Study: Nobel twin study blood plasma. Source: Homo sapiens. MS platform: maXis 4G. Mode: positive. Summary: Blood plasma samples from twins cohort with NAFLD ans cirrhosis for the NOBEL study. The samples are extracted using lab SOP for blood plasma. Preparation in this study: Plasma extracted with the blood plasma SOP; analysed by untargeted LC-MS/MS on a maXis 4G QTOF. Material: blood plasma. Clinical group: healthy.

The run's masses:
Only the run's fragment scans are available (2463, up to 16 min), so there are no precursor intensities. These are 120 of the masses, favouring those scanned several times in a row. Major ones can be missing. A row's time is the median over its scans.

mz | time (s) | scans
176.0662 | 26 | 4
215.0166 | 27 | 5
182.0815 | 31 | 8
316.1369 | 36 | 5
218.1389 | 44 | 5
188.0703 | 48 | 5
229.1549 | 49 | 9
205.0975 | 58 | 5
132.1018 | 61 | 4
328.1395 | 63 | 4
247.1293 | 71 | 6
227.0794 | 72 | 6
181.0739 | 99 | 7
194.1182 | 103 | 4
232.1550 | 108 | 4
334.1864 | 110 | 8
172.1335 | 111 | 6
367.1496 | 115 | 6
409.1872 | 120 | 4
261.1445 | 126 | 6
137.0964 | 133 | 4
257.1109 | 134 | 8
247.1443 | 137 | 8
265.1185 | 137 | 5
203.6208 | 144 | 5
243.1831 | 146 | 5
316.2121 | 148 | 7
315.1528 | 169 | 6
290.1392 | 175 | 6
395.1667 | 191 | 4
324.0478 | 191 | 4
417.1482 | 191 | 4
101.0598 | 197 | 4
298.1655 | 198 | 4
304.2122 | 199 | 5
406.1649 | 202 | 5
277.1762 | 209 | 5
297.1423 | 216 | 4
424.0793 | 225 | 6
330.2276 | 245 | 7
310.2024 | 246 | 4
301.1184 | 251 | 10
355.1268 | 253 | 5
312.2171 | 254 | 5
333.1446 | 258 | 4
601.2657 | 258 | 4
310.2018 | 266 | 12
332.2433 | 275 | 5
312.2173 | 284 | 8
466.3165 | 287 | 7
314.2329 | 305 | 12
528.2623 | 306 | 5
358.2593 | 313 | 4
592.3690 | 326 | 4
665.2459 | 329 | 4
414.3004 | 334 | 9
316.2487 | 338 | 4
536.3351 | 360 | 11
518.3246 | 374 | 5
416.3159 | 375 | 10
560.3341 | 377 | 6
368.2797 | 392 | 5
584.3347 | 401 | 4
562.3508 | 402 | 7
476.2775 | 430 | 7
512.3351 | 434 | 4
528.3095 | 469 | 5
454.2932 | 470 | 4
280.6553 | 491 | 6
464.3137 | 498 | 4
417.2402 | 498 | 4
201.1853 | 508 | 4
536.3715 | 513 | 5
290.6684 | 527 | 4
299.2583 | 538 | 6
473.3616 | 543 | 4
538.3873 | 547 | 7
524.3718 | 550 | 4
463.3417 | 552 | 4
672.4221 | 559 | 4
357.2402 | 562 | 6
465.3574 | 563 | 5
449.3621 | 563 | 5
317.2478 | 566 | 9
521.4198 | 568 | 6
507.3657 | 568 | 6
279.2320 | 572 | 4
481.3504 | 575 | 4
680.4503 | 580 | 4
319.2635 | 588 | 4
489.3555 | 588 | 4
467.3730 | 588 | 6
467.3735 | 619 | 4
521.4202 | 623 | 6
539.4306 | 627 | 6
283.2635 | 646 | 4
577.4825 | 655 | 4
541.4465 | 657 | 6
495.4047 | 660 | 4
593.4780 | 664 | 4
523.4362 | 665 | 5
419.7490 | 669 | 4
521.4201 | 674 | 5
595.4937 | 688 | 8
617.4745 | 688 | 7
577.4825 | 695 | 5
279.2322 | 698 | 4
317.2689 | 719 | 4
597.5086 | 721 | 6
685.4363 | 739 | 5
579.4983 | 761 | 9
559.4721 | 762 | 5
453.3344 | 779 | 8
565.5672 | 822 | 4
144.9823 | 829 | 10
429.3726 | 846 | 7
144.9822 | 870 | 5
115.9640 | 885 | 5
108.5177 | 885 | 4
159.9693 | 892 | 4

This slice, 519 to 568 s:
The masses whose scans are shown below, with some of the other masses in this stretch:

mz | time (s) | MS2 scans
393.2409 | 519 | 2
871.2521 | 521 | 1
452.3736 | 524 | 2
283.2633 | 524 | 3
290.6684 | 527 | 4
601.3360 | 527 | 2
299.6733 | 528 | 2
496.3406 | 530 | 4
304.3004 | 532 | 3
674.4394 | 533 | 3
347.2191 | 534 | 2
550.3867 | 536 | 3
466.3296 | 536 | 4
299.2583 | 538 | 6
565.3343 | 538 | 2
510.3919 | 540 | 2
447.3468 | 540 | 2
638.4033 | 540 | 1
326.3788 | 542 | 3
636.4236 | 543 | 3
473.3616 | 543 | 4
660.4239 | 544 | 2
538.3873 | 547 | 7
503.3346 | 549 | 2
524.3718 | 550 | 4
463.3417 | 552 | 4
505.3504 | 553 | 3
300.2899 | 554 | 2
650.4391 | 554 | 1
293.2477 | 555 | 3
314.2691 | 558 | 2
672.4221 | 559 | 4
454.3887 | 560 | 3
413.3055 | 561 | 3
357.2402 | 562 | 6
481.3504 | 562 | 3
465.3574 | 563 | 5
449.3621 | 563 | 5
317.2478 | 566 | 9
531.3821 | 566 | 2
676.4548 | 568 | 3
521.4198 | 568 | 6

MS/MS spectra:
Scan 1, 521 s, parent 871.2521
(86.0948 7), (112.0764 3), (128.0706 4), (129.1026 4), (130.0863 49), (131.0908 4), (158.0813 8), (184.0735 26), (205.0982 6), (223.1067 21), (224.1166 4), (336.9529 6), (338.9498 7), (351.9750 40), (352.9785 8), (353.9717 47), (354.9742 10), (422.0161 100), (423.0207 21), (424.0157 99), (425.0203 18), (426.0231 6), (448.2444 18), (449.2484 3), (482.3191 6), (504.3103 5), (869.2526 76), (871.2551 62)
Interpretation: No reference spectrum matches. Formula: undetermined. Small ions: 158.0813 C7H12NO3+, 130.0863 C6H12NO2+.

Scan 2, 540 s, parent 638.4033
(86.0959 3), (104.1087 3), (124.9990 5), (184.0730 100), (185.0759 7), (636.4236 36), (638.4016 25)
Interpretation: Tentatively the lipid PC 23:1;O2 (C31H60NO10P, [M+H]+). (p = 0.84).
Assigned peaks: 638.4016: precursor | 184.0730: C5H15NO4P+ | 124.9990: C2H6O4P+

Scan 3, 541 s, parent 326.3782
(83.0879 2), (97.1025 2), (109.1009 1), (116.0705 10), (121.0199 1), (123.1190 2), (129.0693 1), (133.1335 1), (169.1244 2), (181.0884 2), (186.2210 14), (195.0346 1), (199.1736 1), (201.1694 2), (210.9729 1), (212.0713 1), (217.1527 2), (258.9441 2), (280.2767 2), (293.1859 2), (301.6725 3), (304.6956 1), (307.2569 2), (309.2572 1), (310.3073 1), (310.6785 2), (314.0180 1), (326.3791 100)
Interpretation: Tentatively Didecyl-dimethylammonium, CCCCCCCCCC[N+](C)(C)CCCCCCCCCC or a related isomer (C22H48N, [M]+).

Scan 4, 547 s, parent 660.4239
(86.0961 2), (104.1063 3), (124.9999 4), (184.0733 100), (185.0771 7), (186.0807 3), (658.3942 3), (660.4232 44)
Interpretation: Ion formula probably C34H63NO9P+. This scan alone may not settle the call. (p = 0.73).
Assigned peaks: 660.4232: precursor | 184.0733: C5H15NO4P+ | 124.9999: C2H6O4P+

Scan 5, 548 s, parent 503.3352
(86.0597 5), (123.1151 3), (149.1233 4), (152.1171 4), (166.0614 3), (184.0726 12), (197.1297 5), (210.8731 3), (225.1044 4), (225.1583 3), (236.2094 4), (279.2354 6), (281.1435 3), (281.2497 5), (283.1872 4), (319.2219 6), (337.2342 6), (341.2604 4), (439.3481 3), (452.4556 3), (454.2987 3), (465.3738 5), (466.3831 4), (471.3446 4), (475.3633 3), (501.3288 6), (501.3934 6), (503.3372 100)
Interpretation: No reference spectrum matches. Formula: undetermined. Small ions: 86.0597 C4H8NO+.

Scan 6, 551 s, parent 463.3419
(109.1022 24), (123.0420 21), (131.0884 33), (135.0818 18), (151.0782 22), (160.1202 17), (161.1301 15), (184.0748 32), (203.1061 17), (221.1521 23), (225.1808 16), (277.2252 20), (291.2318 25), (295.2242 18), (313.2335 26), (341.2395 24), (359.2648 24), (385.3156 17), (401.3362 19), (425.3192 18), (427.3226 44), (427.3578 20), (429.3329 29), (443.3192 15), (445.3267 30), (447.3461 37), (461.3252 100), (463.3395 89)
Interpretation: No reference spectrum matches. Formula candidates: C28H47O5+ 0.11.

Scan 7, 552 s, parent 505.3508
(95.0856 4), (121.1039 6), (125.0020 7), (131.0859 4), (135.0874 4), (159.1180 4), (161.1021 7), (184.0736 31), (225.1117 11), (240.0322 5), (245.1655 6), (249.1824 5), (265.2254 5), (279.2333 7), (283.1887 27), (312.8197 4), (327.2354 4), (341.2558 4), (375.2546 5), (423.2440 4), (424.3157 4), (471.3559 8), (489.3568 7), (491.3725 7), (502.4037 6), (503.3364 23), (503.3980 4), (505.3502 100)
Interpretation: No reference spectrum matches. Formula: undetermined. Small ions: 131.0859 C10H11+, 95.0856 C7H11+.

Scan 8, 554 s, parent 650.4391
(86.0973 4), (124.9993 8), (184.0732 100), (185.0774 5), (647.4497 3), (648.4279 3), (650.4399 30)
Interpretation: Tentatively the lipid PC 25:1;O (C33H64NO9P, [M+H]+). (p = 0.54).
Assigned peaks: 650.4399: precursor | 184.0732: C5H15NO4P+ | 124.9993: C2H6O4P+

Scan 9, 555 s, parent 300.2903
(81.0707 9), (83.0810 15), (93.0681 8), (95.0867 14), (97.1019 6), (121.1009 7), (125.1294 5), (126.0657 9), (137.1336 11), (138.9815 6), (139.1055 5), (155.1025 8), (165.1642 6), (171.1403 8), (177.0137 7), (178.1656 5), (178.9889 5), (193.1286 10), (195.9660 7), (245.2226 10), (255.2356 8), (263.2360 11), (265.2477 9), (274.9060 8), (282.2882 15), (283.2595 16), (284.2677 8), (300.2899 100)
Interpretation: Ion formula probably C18H38NO2+.

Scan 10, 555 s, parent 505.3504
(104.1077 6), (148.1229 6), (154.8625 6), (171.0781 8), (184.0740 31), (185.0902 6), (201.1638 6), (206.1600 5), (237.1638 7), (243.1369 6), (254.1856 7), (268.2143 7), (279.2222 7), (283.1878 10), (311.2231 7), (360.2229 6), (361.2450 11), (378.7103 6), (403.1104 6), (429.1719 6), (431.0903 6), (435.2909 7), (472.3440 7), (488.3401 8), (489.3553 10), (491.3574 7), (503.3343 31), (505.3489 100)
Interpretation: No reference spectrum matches. Formula: undetermined. Small ions: 104.1077 C5H14NO+. Often a marker: 104.1077 (choline); isomers are possible.

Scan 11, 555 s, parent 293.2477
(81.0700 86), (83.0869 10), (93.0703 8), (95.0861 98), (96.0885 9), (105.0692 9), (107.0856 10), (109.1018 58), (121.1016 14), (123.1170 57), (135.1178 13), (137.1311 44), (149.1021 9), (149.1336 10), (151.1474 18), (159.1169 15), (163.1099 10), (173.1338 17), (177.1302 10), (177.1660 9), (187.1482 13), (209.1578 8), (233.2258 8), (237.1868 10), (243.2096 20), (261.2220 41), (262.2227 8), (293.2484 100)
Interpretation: Tentatively the lipid FA 18:3 methyl ester (C19H32O2, [M+H]+). (p = 0.52).
Assigned peaks: 293.2484: precursor | 261.2220: C18H29O+ loss of CH4O | 233.2258: C17H29+ loss of C2H4O2 | 159.1169: C12H15+ | 151.1474: C11H19+ loss of C8H14O2 | 149.1336: C11H17+ loss of C8H16O2 | 135.1178: C10H15+ loss of C9H18O2 | 123.1170: C9H15+ loss of C10H18O2 | 121.1016: C9H13+ loss of C10H20O2 | 109.1018: C8H13+ loss of C11H20O2 | 107.0856: C8H11+ loss of C11H22O2 | 105.0692: C8H9+ loss of C11H24O2 | 95.0861: C7H11+ loss of C12H22O2 | 93.0703: C7H9+ | 81.0700: C6H9+

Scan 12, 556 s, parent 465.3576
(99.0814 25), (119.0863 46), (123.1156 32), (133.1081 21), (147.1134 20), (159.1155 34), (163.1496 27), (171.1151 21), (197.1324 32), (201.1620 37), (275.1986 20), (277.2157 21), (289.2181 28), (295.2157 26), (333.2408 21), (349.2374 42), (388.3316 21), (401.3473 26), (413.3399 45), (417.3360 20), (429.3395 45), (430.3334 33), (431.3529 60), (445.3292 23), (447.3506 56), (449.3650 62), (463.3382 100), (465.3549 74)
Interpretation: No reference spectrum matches. Formula: undetermined. Small ions: 147.1134 C6H15N2O2+, 119.0863 C9H11+.

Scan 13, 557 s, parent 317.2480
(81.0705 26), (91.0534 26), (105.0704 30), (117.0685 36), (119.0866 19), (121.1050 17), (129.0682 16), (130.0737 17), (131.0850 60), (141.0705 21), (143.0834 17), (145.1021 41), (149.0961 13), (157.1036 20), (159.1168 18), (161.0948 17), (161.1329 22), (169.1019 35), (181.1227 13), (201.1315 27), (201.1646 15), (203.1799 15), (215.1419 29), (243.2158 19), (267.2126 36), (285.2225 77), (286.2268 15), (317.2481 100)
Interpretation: Composition C21H33O2+; not identified further. This scan alone may not settle the call. (p = 0.98).
Chance of each structure for C21H32O2 [M+H]+: 0.09 Norboletone, CCC1(O)CCC2C3CCC4=CC(=O)CCC4C3CCC21CC | 0.05 COC1CCC2C3CCC4CC(=O)C(C)=CC4(C)C3CCC12C | 0.04 pregn-20-yne-3,17-diol, (3alpha,5beta,17alpha)-, C#CC1(O)CCC2C3CCC4CC(O)CCC4(C)C3CCC21C | 0.82 other
Assigned peaks: 317.2481: precursor | 285.2225: C20H29O+ loss of CH4O | 203.1799: C15H23+ loss of C6H10O2 | 201.1646: C15H21+ loss of C6H12O2 | 181.1227: C11H17O2+ loss of C10H16 | 169.1019: C13H13+ | 161.1329: C12H17+ loss of C9H16O2 | 159.1168: C12H15+ loss of C9H18O2 | 149.0961: C10H13O+ loss of C11H20O | 145.1021: C11H13+ loss of C10H20O2 | 141.0705: C11H9+ | 131.0850: C10H11+ loss of C11H22O2 | 119.0866: C9H11+ loss of C12H22O2 | 105.0704: C8H9+ | 91.0534: C7H7+ | 81.0705: C6H9+

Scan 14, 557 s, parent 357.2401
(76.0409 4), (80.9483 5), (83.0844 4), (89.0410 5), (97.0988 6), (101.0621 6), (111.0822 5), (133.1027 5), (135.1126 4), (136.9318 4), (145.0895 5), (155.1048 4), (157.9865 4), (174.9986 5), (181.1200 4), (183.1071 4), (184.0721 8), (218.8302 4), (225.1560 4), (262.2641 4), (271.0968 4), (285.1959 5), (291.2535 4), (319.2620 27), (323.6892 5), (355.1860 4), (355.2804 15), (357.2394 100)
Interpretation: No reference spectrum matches. Formula: undetermined. Small ions: 135.1126 C5H15N2O2+.

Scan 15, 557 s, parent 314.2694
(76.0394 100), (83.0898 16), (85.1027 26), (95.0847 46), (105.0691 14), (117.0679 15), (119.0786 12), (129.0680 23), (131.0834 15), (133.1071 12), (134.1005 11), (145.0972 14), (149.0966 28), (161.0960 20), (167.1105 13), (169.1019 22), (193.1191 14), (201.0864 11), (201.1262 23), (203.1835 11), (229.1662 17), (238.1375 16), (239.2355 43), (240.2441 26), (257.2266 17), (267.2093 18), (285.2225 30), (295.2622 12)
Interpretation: Tentatively N-palmitoylglycine, CCCCCCCCCCCCCCCC(=O)NCC(=O)O or a related isomer (C18H35NO3, [M+H]+). Some main peaks are unassigned, so the spectrum may be mixed.

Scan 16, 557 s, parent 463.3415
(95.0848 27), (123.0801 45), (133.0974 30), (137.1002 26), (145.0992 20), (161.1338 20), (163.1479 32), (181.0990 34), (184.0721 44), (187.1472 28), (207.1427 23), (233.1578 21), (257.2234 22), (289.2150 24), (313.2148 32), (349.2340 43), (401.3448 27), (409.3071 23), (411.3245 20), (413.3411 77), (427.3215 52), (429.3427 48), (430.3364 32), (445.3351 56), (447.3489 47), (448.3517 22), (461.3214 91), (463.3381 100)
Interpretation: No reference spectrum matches. Formula: undetermined. Losses from the precursor: 2 H2O to 427.3215. Small ions: 163.1479 C12H19+, 133.0974 C5H13N2O2+.

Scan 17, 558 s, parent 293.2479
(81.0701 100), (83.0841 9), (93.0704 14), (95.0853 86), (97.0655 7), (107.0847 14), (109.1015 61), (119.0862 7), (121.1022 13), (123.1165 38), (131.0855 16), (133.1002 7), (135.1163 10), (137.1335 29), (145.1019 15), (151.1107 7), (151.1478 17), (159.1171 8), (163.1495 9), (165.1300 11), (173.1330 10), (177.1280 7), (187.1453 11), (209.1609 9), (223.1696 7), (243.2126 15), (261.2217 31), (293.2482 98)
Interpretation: Tentatively the lipid FA 18:3 methyl ester (C19H32O2, [M+H]+). (p = 0.53).
Assigned peaks: 293.2482: precursor | 261.2217: C18H29O+ loss of CH4O | 223.1696: C14H23O2+ loss of C5H10 | 177.1280: C12H17O+ loss of C7H16O | 159.1171: C12H15+ | 151.1478: C11H19+ loss of C8H14O2 | 145.1019: C11H13+ | 137.1335: C10H17+ loss of C9H16O2 | 135.1163: C10H15+ loss of C9H18O2 | 131.0855: C10H11+ | 123.1165: C9H15+ loss of C10H18O2 | 121.1022: C9H13+ loss of C10H20O2 | 119.0862: C9H11+ loss of C10H22O2 | 109.1015: C8H13+ loss of C11H20O2 | 107.0847: C8H11+ loss of C11H22O2 | 97.0655: C6H9O+ loss of C13H24O | 95.0853: C7H11+ loss of C12H22O2 | 93.0704: C7H9+ | 81.0701: C6H9+

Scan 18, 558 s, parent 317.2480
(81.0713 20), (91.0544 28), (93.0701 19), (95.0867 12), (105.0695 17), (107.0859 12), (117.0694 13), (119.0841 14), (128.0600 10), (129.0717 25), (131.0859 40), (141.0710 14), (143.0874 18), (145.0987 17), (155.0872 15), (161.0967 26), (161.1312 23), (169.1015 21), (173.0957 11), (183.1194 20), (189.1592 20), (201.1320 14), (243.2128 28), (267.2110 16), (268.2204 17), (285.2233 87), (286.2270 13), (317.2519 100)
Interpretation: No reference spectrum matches. Formula: undetermined. Small ions: 131.0859 C10H11+, 117.0694 C9H9+, 107.0859 C8H11+, 105.0695 C8H9+, 93.0701 C7H9+, 91.0544 C7H7+. Often a marker: 91.0544 (benzyl or tropylium); isomers are possible.

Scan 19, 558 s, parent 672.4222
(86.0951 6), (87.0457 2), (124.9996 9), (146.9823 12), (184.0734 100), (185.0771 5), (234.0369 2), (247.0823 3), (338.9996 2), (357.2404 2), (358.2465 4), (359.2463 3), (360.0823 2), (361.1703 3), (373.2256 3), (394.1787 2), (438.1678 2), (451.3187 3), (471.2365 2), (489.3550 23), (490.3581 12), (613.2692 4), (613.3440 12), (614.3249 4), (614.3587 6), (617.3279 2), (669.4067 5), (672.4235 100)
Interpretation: Appears at about the same time as scan 8, and together they fit one molecule, C33H64NO9P, as [M+H]+ there and [M+Na]+ here. So this ion is probably C33H64NNaO9P+.
Assigned peaks: 672.4235: precursor | 489.3550: C28H50NaO5+ loss of C5H14NO4P | 146.9823: C2H5NaO4P+

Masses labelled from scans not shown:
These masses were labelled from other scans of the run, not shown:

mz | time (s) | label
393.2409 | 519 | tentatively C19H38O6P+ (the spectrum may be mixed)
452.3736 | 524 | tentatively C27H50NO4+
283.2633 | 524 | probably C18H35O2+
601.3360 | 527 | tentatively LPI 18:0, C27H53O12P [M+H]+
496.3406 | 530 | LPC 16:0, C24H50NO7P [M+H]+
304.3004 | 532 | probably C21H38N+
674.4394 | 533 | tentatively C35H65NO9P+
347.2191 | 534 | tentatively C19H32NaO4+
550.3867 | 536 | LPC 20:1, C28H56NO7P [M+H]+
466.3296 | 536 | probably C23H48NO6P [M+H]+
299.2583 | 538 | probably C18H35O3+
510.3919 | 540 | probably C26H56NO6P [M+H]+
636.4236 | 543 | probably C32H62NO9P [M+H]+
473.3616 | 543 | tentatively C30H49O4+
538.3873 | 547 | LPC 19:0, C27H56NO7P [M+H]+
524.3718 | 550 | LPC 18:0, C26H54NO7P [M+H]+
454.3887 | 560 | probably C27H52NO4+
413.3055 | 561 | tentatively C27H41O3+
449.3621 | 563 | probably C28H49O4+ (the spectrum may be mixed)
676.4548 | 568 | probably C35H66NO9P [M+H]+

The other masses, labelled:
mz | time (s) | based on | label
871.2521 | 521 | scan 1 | unknown
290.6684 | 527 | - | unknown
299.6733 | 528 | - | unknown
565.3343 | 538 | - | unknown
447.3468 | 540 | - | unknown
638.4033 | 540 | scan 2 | tentatively PC 23:1;O2, C31H60NO10P [M+H]+
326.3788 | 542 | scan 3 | tentatively Didecyl-dimethylammonium or an isomer, C22H48N [M]+, usually a lab contaminant
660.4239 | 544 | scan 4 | tentatively C34H63NO9P+
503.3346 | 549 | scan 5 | unknown
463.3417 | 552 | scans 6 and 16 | unknown
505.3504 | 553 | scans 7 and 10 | unknown
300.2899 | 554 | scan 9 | tentatively C18H38NO2+
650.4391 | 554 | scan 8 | tentatively PC 25:1;O, C33H64NO9P [M+H]+
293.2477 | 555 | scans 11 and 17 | tentatively FA 18:3 methyl ester, C19H32O2 [M+H]+
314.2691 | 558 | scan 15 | tentatively N-palmitoylglycine or an isomer, C18H35NO3 [M+H]+ (the spectrum may be mixed)
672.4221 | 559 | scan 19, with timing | probably [M+Na]+ of the molecule that gives 650.4391 (tentatively PC 25:1;O)
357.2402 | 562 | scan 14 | unknown
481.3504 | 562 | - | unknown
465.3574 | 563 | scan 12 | unknown
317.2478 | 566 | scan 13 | probably C21H33O2+
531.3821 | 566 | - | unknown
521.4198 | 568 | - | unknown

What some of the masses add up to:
- At 554 s, 2 masses probably come from one molecule, tentatively PC 25:1;O (C33H64NO9P): 650.4391 [M+H]+ and 672.4221 [M+Na]+.